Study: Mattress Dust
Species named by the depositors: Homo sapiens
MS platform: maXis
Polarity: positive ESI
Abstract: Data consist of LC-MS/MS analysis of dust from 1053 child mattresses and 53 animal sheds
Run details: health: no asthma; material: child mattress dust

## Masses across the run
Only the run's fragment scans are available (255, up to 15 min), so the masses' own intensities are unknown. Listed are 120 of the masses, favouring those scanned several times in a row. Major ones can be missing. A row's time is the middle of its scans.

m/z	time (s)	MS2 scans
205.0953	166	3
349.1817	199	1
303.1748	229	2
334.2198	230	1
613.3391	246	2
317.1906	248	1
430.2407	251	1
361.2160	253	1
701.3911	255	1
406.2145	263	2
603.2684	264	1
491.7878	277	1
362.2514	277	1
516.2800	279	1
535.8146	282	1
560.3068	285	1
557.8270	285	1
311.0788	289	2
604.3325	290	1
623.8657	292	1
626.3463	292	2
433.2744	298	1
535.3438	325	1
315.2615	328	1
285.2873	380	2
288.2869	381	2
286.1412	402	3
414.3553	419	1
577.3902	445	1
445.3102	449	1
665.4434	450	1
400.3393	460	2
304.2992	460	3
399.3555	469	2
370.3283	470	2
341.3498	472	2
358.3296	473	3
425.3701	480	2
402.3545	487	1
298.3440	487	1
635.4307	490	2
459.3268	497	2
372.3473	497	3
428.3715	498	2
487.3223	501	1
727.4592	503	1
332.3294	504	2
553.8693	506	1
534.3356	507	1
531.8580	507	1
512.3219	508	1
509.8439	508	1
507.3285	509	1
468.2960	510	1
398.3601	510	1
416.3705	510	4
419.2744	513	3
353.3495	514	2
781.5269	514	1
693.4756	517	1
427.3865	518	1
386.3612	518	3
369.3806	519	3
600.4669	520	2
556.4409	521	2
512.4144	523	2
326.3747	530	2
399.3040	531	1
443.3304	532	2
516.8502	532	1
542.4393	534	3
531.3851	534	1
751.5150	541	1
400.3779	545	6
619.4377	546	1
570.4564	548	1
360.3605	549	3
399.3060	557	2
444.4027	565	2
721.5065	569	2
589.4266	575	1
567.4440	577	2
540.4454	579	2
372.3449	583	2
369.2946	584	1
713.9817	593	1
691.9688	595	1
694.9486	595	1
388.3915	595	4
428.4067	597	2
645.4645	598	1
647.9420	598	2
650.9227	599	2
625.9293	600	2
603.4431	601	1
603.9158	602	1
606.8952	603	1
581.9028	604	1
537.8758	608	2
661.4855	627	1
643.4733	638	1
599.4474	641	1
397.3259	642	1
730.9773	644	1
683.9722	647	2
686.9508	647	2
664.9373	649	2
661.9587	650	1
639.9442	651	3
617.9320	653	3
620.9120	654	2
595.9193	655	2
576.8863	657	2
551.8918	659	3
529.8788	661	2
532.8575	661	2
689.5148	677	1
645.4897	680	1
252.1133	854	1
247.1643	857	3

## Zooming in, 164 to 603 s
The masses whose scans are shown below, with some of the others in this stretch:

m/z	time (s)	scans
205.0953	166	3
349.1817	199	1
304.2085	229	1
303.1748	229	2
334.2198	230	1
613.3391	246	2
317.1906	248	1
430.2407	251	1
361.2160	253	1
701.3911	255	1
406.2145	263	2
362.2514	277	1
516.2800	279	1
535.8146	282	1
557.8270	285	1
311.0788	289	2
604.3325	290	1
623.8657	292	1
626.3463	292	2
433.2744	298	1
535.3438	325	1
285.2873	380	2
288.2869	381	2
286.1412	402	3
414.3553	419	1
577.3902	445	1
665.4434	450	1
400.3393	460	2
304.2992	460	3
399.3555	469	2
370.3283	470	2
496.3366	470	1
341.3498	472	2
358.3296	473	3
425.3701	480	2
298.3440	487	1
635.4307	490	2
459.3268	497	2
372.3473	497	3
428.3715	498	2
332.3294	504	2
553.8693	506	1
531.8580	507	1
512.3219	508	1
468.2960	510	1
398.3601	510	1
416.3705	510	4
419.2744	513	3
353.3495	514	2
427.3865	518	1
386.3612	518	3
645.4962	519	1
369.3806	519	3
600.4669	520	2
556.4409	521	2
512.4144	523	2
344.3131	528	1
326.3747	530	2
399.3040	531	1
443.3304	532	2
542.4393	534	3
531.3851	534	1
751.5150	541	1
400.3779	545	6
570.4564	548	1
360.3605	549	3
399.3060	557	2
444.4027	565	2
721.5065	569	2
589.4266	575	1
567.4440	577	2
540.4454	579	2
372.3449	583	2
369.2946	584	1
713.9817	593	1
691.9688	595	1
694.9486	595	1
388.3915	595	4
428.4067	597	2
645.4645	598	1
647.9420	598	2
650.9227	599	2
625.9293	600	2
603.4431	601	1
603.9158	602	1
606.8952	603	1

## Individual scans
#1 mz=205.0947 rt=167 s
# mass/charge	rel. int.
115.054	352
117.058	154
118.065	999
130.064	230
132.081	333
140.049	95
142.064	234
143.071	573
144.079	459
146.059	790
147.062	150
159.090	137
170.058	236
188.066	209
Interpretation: [M+H]+ of C11H12N2O2, probably Tryptophan, NC(Cc1c[nH]c2ccccc12)C(=O)O. Class: Indoles and derivatives.
Assigned peaks: 115.054 C9H7+ (loss of C2H6N2O2); 118.065 C8H8N+ (piece *c1c[nH]c2ccccc12); 130.064 C9H8N+ indolylmethyl (quinolinium); 132.081 C9H10N+ (piece *Cc1c[nH]c2ccccc12); 140.049 C10H6N+; 142.064 C10H8N+ (loss of CH5NO2); 144.079 C10H10N+ (loss of CH3NO2); 146.059 C9H8NO+ (loss of C2H5NO)
Possible structures for C11H12N2O2 [M+H]+ (probability): 0.72 Tryptophan, NC(Cc1c[nH]c2ccccc12)C(=O)O; 0.28 none of these

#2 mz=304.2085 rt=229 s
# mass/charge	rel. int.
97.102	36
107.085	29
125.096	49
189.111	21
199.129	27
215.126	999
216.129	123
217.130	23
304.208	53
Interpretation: Ion C15H30NO5+, likely [M]+ of C15H30NO5; structure open.
Assigned peaks: 125.096 C8H13O+; 215.126 C11H19O4+ (loss of C4H11NO); 304.208 precursor
Possible structures for C15H30NO5 [M]+ (probability): 0.18 C[N+](C)(CCO)CCOC(=O)CCCCCCCC(=O)O (in silico); 0.82 none of these

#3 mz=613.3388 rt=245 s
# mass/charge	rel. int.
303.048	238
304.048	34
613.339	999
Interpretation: Tentatively HO-PEG13-OH, OCCOCCOCCOCCOCCOCCOCCOCCOCCOCCOCCOCCOCCO (C26H54O14, [M+Na]+). Class: Organooxygen compounds. Another ion of the same compound would help confirm this.

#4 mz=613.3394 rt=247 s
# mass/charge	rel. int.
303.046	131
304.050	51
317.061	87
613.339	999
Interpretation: Ion formula C26H54NaO14+; adduct and structure open. Another ion of the same compound would help confirm this.

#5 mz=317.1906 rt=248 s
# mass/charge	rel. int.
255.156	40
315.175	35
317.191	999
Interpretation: Best ion formula, uncertain: C14H30NaO6+. Possibly formed in the source.
Assigned peaks: 255.156 C12H24NaO4+ (loss of C2H6O2); 317.191 precursor

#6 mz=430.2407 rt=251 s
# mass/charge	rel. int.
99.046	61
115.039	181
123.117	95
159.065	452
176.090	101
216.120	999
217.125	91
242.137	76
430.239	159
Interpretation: Ion formula C21H36NO8+; adduct and structure open. Some main peaks are unassigned, so the spectrum may be mixed.

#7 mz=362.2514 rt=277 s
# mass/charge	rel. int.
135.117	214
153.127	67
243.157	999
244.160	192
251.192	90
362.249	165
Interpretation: Best ion formula, uncertain: C18H36NO6+. Another ion of the same compound would help confirm this.
Assigned peaks: 135.117 C10H15+; 153.127 C10H17O+; 243.157 C13H23O4+; 362.249 precursor

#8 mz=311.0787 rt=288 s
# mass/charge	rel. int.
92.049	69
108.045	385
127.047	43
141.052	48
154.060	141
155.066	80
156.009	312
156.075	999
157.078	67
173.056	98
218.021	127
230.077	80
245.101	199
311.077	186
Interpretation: [M+H]+ of C12H14N4O4S, probably Sulfadimethoxine, COc1cc(NS(=O)(=O)c2ccc(N)cc2)nc(OC)n1. Class: Benzene and substituted derivatives.
Assigned peaks: 92.049 C6H6N+ (piece *c1ccc(N)cc1); 108.045 C6H6NO+; 154.060 C6H8N3O2+ (piece *Nc1cc(OC)nc(OC)n1); 156.075 C6H10N3O2+ (piece *Nc1cc(OC)nc(OC)n1); 173.056 C6H9N2O4+; 245.101 C12H13N4O2+ (loss of H2O2S); 311.077 precursor
Possible structures for C12H14N4O4S [M+H]+ (probability): 0.78 Sulfadimethoxine, COc1cc(NS(=O)(=O)c2ccc(N)cc2)nc(OC)n1; 0.09 sulphamoprine, COc1cc(OC)nc(NS(=O)(=O)c2ccc(N)cc2)n1; 0.05 Sulfadoxine, COc1ncnc(NS(=O)(=O)c2ccc(N)cc2)c1OC; 0.08 none of these

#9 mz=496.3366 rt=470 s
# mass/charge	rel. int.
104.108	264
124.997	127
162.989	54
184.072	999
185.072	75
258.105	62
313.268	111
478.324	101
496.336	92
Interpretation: Fragments are those of a lysophosphatidylcholine. Mass fits LPC 16:0, C24H50NO7P, as [M+H]+.
Assigned peaks: 104.108 C5H14NO+; 184.072 C5H15NO4P+; 478.324 C24H49NO6P+ (loss of H2O); 496.336 precursor

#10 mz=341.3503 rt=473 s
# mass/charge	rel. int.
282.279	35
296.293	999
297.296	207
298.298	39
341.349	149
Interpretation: Ion C21H45N2O+, likely [M+H]+ of C21H44N2O; structure open. Class: Fatty Acyls.
Assigned peaks: 296.293 C19H38NO+ (loss of C2H7N); 341.349 precursor
Possible structures for C21H44N2O [M+H]+ (probability): 0.46 N-[3-(dimethylamino)propyl]hexadecanamide, CCCCCCCCCCCCCCCC(=O)NCCCN(C)C; 0.05 N-[2-(dimethylamino)ethyl]heptadecanamide, CCCCCCCCCCCCCCCCC(=O)NCCN(C)C; 0.49 none of these

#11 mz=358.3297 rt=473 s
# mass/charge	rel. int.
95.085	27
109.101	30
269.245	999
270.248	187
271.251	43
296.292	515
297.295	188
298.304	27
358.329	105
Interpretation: Ion formula C21H44NO3+; adduct and structure open. Class: Fatty Acyls.
Assigned peaks: 269.245 C17H33O2+ (loss of C4H11NO); 296.292 C19H38NO+ (loss of C2H6O2); 358.329 precursor

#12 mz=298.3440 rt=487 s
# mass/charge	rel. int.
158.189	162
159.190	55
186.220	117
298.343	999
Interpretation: Ion formula C20H44N+; adduct and structure open. Class: Organonitrogen compounds.
Assigned peaks: 158.189 C10H24N+; 186.220 C12H28N+

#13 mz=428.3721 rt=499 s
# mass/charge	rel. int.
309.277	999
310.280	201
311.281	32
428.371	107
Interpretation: Ion formula C25H50NO4+; adduct and structure open.
Assigned peaks: 309.277 C20H37O2+; 428.371 precursor

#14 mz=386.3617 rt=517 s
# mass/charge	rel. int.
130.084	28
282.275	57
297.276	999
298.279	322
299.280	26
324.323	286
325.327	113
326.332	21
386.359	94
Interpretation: Ion formula C23H48NO3+; adduct and structure open. Class: Fatty Acyls.
Assigned peaks: 297.276 C19H37O2+ (loss of C4H11NO); 324.323 C21H42NO+ (loss of C2H6O2); 386.359 precursor

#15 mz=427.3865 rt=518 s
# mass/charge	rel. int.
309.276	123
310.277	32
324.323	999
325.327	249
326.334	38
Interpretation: [M+H]+ of C25H50N2O3; a weak lead is carboxymethyl-dimethyl-[3-(octadecanoylamino)propyl]azanium, CCCCCCCCCCCCCCCCCC(=O)NCCC[N+](C)(C)CC(=O)[O-] or something close to it.
Assigned peaks: 309.276 C20H37O2+; 324.323 C21H42NO+

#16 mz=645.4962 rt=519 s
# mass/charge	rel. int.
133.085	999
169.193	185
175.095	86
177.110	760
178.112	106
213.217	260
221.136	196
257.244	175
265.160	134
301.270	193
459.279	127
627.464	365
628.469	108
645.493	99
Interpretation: Small ions: 169.193 C12H25+. Candidate ion formulas, none certain: C37H65N4O5+, score 0.39; C34H69N4O5S+, score 0.19. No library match.

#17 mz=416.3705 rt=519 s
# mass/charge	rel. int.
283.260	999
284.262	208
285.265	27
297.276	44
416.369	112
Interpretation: Best ion formula, uncertain: C24H50NO4+.
Assigned peaks: 283.260 C18H35O2+; 297.276 C19H37O2+; 416.369 precursor

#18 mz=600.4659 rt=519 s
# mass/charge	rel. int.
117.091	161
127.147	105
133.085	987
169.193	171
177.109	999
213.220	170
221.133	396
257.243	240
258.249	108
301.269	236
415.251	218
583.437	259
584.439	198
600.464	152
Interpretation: [M+NH4]+ of C30H62O10; a weak lead is Polidocanol, CCCCCCCCCCCCOCCOCCOCCOCCOCCOCCOCCOCCOCCO or something close to it. Class: Organooxygen compounds.
Assigned peaks: 117.091 C6H13O2+; 127.147 C9H19+; 133.085 C6H13O3+; 169.193 C12H25+; 213.220 C14H29O+; 221.133 C17H17+; 415.251 C18H39O10+; 583.437 C30H63O10+ (loss of NH3); 584.439 C29H62NO10+ (loss of CH4); 600.464 precursor

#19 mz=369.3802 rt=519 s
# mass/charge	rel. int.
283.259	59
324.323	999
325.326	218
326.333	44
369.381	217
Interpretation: Likely Stearamidopropyl dimethylamine, CCCCCCCCCCCCCCCCCC(=O)NCCCN(C)C or a close isomer (C23H48N2O, [M+H]+). Class: Fatty Acyls.
Assigned peaks: 324.323 C21H42NO+ (loss of C2H7N); 369.381 precursor

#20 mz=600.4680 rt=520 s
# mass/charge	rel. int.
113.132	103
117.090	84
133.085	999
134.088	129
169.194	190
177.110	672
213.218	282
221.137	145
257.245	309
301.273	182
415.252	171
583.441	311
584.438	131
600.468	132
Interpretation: [M+NH4]+ of C30H62O10; a weak lead is Polidocanol, CCCCCCCCCCCCOCCOCCOCCOCCOCCOCCOCCOCCOCCO or something close to it. Class: Organooxygen compounds.
Assigned peaks: 113.132 C8H17+; 117.090 C6H13O2+; 133.085 C6H13O3+; 169.194 C12H25+; 221.137 C10H21O5+; 257.245 C16H33O2+; 301.273 C18H37O3+; 415.252 C18H39O10+; 583.441 C30H63O10+ (loss of NH3); 584.438 C29H62NO10+ (loss of CH4); 600.468 precursor

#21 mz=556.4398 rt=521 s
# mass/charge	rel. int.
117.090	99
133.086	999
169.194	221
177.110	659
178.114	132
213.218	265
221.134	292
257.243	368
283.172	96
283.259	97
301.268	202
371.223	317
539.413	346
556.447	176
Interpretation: [M+NH4]+ of C28H58O9; a weak lead is Octaethylene glycol monododecyl ether, CCCCCCCCCCCCOCCOCCOCCOCCOCCOCCOCCOCCO or something close to it. Class: Organooxygen compounds.
Assigned peaks: 117.090 C6H13O2+; 133.086 C6H13O3+; 169.194 C12H25+; 221.134 C17H17+; 371.223 C16H35O9+; 539.413 C28H59O9+ (loss of NH3); 556.447 precursor

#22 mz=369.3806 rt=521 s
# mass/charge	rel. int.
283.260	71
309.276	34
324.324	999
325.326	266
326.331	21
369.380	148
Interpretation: Likely Stearamidopropyl dimethylamine, CCCCCCCCCCCCCCCCCC(=O)NCCCN(C)C or a close isomer (C23H48N2O, [M+H]+). Class: Fatty Acyls.
Assigned peaks: 324.324 C21H42NO+ (loss of C2H7N); 369.380 precursor

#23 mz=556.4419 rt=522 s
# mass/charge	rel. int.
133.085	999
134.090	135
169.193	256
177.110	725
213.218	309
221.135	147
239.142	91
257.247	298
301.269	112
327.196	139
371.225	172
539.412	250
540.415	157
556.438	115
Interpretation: [M+NH4]+ of C28H58O9; a weak lead is Octaethylene glycol monododecyl ether, CCCCCCCCCCCCOCCOCCOCCOCCOCCOCCOCCOCCO or something close to it. Class: Organooxygen compounds.
Assigned peaks: 133.085 C6H13O3+; 169.193 C12H25+; 221.135 C17H17+; 239.142 C17H19O+; 257.247 C16H33O2+; 371.225 C16H35O9+; 539.412 C28H59O9+ (loss of NH3); 540.415 C27H58NO9+ (loss of CH4); 556.438 precursor

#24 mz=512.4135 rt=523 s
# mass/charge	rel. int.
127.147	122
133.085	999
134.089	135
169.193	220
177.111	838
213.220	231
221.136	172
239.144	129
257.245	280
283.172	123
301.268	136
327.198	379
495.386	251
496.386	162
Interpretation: [M+NH4]+ of C26H54O8; a weak lead is Dodecylheptaglycol, CCCCCCCCCCCCOCCOCCOCCOCCOCCOCCOCCO or something close to it. Class: Organooxygen compounds.
Assigned peaks: 127.147 C9H19+; 133.085 C6H13O3+; 213.220 C14H29O+; 221.136 C10H21O5+; 257.245 C16H33O2+; 283.172 C12H27O7+; 327.198 C14H31O8+; 495.386 C26H55O8+ (loss of NH3); 496.386 C25H54NO8+ (loss of CH4)

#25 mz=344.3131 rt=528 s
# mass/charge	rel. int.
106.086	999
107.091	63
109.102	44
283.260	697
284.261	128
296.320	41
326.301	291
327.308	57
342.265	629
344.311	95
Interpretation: Likely N,N-bis(2-hydroxyethyl)hexadecanamide, CCCCCCCCCCCCCCCC(=O)N(CCO)CCO or a close isomer (C20H41NO3, [M+H]+). Class: Fatty Acyls.
Assigned peaks: 106.086 C4H12NO2+; 109.102 C8H13+; 283.260 C18H35O2+ (loss of C2H7NO)

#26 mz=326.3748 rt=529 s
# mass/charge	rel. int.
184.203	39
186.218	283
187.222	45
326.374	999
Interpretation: Best ion formula, uncertain: C22H48N+. A better scan would help confirm this.

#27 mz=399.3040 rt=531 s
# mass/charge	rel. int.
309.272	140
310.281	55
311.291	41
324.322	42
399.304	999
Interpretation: Best ion formula, uncertain: C21H44NaO5+. Another ion of the same compound would help confirm this.

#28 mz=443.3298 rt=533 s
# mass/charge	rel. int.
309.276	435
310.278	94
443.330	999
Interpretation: Ion C23H48NaO6+, likely [M+Na]+ of C23H48O6; structure open. Another ion of the same compound would help confirm this.

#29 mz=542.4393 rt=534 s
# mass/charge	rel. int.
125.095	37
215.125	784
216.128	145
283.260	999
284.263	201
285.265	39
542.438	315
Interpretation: Best ion formula, uncertain: C31H60NO6+.
Assigned peaks: 215.125 C11H19O4+; 283.260 C18H35O2+; 542.438 precursor
Possible structures for C31H60NO6 [M]+ (probability): 0.15 CCCCCCCCCCCCCCCC(=O)OCC[N+](C)(C)CCOC(=O)CCCCCCCC(=O)O (in silico); 0.85 none of these

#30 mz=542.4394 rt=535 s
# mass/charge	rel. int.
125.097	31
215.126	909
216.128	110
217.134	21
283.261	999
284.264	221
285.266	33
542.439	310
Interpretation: Best ion formula, uncertain: C31H60NO6+.
Assigned peaks: 215.126 C11H19O4+; 283.261 C18H35O2+; 542.439 precursor
Possible structures for C31H60NO6 [M]+ (probability): 0.15 CCCCCCCCCCCCCCCC(=O)OCC[N+](C)(C)CCOC(=O)CCCCCCCC(=O)O (in silico); 0.85 none of these

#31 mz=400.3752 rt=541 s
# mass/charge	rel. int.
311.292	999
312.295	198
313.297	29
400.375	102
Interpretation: [M]+ of C24H50NO3; a weak lead is 2-hydroxyethyl-dimethyl-(2-octadecanoyloxyethyl)azanium, CCCCCCCCCCCCCCCCCC(=O)OCC[N+](C)(C)CCO or something close to it.
Assigned peaks: 311.292 C20H39O2+ (loss of C4H11NO); 400.375 precursor

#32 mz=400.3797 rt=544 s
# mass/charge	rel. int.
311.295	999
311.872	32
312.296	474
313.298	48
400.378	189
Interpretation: [M]+ of C24H50NO3; a weak lead is 2-hydroxyethyl-dimethyl-(2-octadecanoyloxyethyl)azanium, CCCCCCCCCCCCCCCCCC(=O)OCC[N+](C)(C)CCO or something close to it.
Assigned peaks: 311.295 C20H39O2+ (loss of C4H11NO); 400.378 precursor

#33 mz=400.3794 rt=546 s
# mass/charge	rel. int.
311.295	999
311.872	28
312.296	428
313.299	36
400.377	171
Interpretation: [M]+ of C24H50NO3; a weak lead is 2-hydroxyethyl-dimethyl-(2-octadecanoyloxyethyl)azanium, CCCCCCCCCCCCCCCCCC(=O)OCC[N+](C)(C)CCO or something close to it.
Assigned peaks: 311.295 C20H39O2+ (loss of C4H11NO); 400.377 precursor

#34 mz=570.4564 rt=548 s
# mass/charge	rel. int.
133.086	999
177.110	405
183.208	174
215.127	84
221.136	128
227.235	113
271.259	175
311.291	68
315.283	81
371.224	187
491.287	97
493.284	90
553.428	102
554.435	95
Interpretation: Ion C29H64NO9+, likely [M+NH4]+ of C29H60O9; structure open. Class: Organooxygen compounds.
Assigned peaks: 133.086 C6H13O3+; 215.127 C11H19O4+; 221.136 C10H21O5+; 227.235 C15H31O+; 311.291 C20H39O2+; 371.224 C16H35O9+; 553.428 C29H61O9+ (loss of NH3)
Possible structures for C29H60O9 [M+NH4]+ (probability): 0.28 CCCCCCCCCCCCCOCCOCCOCCOCCOCCOCCOCCOCCO; 0.10 CC(C)CCCCCCCCCCOCCOCCOCCOCCOCCOCCOCCOCCO; 0.62 none of these

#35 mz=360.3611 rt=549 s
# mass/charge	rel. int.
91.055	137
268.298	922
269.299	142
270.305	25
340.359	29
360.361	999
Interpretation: Cetalkonium, CCCCCCCCCCCCCCCC[N+](C)(C)Cc1ccccc1 or a close isomer (C25H46N, [M]+). Class: Benzene and substituted derivatives.
Assigned peaks: 91.055 C7H7+; 268.298 C18H38N+ (loss of C7H8); 360.361 precursor

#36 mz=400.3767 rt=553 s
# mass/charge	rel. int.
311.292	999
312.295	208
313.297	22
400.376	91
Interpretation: [M]+ of C24H50NO3; a weak lead is 2-hydroxyethyl-dimethyl-(2-octadecanoyloxyethyl)azanium, CCCCCCCCCCCCCCCCCC(=O)OCC[N+](C)(C)CCO or something close to it.
Assigned peaks: 311.292 C20H39O2+ (loss of C4H11NO); 400.376 precursor

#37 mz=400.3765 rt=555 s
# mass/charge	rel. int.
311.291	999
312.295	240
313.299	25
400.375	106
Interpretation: [M]+ of C24H50NO3; a weak lead is 2-hydroxyethyl-dimethyl-(2-octadecanoyloxyethyl)azanium, CCCCCCCCCCCCCCCCCC(=O)OCC[N+](C)(C)CCO or something close to it.
Assigned peaks: 311.291 C20H39O2+ (loss of C4H11NO); 400.375 precursor

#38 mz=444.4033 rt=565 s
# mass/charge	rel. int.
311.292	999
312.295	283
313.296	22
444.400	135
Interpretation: Best ion formula, uncertain: C26H54NO4+.
Assigned peaks: 311.292 C20H39O2+; 444.400 precursor
Possible structures for C26H54NO4 [M]+ (probability): 0.11 CCCCCCCCCCCCCCCCCC(=O)OCC[N+](C)(C)CCOCCO (in silico); 0.89 none of these

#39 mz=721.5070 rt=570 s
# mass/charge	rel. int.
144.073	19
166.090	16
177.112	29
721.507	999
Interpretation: Ion formula C36H74NaO12+; adduct and structure open. Another ion of the same compound would help confirm this.

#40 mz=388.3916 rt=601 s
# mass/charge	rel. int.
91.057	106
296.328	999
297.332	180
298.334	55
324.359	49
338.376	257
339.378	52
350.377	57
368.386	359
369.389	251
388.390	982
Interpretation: N-Benzyldimethylstearyl ammonium, CCCCCCCCCCCCCCCCCC[N+](C)(C)Cc1ccccc1 or a close isomer (C27H50N, [M]+). Class: Benzene and substituted derivatives.
Assigned peaks: 296.328 C20H42N+ (loss of C7H8); 324.359 C22H46N+ (loss of C5H4); 338.376 C23H48N+ (loss of C4H2); 350.377 C24H48N+ (loss of C3H2); 388.390 precursor

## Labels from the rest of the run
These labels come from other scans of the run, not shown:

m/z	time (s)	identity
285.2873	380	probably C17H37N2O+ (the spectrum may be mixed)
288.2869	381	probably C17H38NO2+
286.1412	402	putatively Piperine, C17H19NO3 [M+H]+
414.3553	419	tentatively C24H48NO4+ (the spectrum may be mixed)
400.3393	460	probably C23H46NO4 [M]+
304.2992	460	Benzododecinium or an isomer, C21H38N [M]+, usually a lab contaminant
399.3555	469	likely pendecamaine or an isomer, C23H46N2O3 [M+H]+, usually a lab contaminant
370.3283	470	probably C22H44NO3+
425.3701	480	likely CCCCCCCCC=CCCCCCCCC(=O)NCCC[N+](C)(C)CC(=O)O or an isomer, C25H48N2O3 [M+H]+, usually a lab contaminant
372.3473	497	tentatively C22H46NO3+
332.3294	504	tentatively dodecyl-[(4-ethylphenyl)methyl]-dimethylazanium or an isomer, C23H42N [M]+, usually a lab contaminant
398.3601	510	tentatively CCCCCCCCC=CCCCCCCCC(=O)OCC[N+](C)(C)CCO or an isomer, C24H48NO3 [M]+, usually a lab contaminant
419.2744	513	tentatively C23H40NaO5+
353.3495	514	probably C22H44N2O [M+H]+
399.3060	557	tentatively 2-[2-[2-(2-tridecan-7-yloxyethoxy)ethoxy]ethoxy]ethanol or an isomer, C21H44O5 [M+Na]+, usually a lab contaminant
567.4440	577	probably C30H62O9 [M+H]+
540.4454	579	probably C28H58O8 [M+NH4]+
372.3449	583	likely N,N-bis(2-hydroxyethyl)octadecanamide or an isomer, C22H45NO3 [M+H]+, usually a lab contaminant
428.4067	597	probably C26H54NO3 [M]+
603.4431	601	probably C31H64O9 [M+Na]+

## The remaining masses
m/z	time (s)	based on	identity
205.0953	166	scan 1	likely Tryptophan, C11H12N2O2 [M+H]+
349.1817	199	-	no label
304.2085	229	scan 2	probably C15H30NO5 [M]+
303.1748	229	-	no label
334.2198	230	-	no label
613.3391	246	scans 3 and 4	tentatively HO-PEG13-OH, C26H54O14 [M+Na]+, usually a lab contaminant
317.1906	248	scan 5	tentatively C14H30NaO6+
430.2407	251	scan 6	probably C21H36NO8+ (the spectrum may be mixed)
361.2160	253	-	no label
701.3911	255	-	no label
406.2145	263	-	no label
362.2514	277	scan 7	tentatively C18H36NO6+
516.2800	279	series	likely an ethoxylated polymer, in a series 44.026 Da apart in neutral mass
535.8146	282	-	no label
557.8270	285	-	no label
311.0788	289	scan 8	likely Sulfadimethoxine, C12H14N4O4S [M+H]+, often an added standard
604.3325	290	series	likely an ethoxylated polymer, in a series 44.026 Da apart in neutral mass
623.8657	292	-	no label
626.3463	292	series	likely an ethoxylated polymer, in a series 44.026 Da apart in neutral mass
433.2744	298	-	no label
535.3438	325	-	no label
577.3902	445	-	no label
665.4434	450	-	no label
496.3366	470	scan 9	LPC 16:0, C24H50NO7P [M+H]+
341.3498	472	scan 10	probably C21H44N2O [M+H]+
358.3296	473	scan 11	C21H44NO3+
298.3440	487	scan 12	C20H44N+
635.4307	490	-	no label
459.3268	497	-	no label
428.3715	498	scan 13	C25H50NO4+
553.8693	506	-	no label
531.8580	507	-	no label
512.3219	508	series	likely an ethoxylated polymer, in a series 44.026 Da apart in neutral mass
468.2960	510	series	likely an ethoxylated polymer, in a series 44.026 Da apart in neutral mass
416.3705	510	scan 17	tentatively C24H50NO4+
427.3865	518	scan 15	tentatively carboxymethyl-dimethyl-[3-(octadecanoylamino)propyl]azanium or an isomer, C25H50N2O3 [M+H]+, usually a lab contaminant
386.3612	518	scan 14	C23H48NO3+
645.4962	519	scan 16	no label
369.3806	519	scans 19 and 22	likely Stearamidopropyl dimethylamine or an isomer, C23H48N2O [M+H]+, usually a lab contaminant
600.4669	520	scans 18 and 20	tentatively Polidocanol or an isomer, C30H62O10 [M+NH4]+, usually a lab contaminant
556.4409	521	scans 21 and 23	tentatively Octaethylene glycol monododecyl ether or an isomer, C28H58O9 [M+NH4]+, usually a lab contaminant
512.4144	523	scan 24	tentatively Dodecylheptaglycol or an isomer, C26H54O8 [M+NH4]+, usually a lab contaminant
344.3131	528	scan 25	likely N,N-bis(2-hydroxyethyl)hexadecanamide or an isomer, C20H41NO3 [M+H]+, usually a lab contaminant
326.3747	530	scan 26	tentatively C22H48N+
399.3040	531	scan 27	tentatively C21H44NaO5+
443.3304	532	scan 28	probably C23H48O6 [M+Na]+
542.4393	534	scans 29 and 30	tentatively C31H60NO6+
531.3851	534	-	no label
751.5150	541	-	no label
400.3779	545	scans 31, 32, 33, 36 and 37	tentatively 2-hydroxyethyl-dimethyl-(2-octadecanoyloxyethyl)azanium or an isomer, C24H50NO3 [M]+, usually a lab contaminant
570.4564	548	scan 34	probably C29H60O9 [M+NH4]+
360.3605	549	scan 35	Cetalkonium or an isomer, C25H46N [M]+, usually a lab contaminant
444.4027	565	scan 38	tentatively C26H54NO4+
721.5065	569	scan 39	probably C36H74NaO12+
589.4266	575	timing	probably [M+Na]+ of the molecule that gives 567.4440 (C30H62O9)
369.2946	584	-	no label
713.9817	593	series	likely an ethoxylated polymer, in a series 44.026 Da apart in neutral mass
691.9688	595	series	likely an ethoxylated polymer, in a series 44.026 Da apart in neutral mass
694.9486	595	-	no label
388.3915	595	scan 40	N-Benzyldimethylstearyl ammonium or an isomer, C27H50N [M]+, usually a lab contaminant
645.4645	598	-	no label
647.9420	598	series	likely an ethoxylated polymer, in a series 44.026 Da apart in neutral mass
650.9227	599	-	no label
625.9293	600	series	likely an ethoxylated polymer, in a series 44.026 Da apart in neutral mass
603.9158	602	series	likely an ethoxylated polymer, in a series 44.026 Da apart in neutral mass
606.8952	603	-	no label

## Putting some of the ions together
- At 577 s, 2 masses probably come from one molecule, C30H62O9: 567.4440 [M+H]+ and 589.4266 [M+Na]+.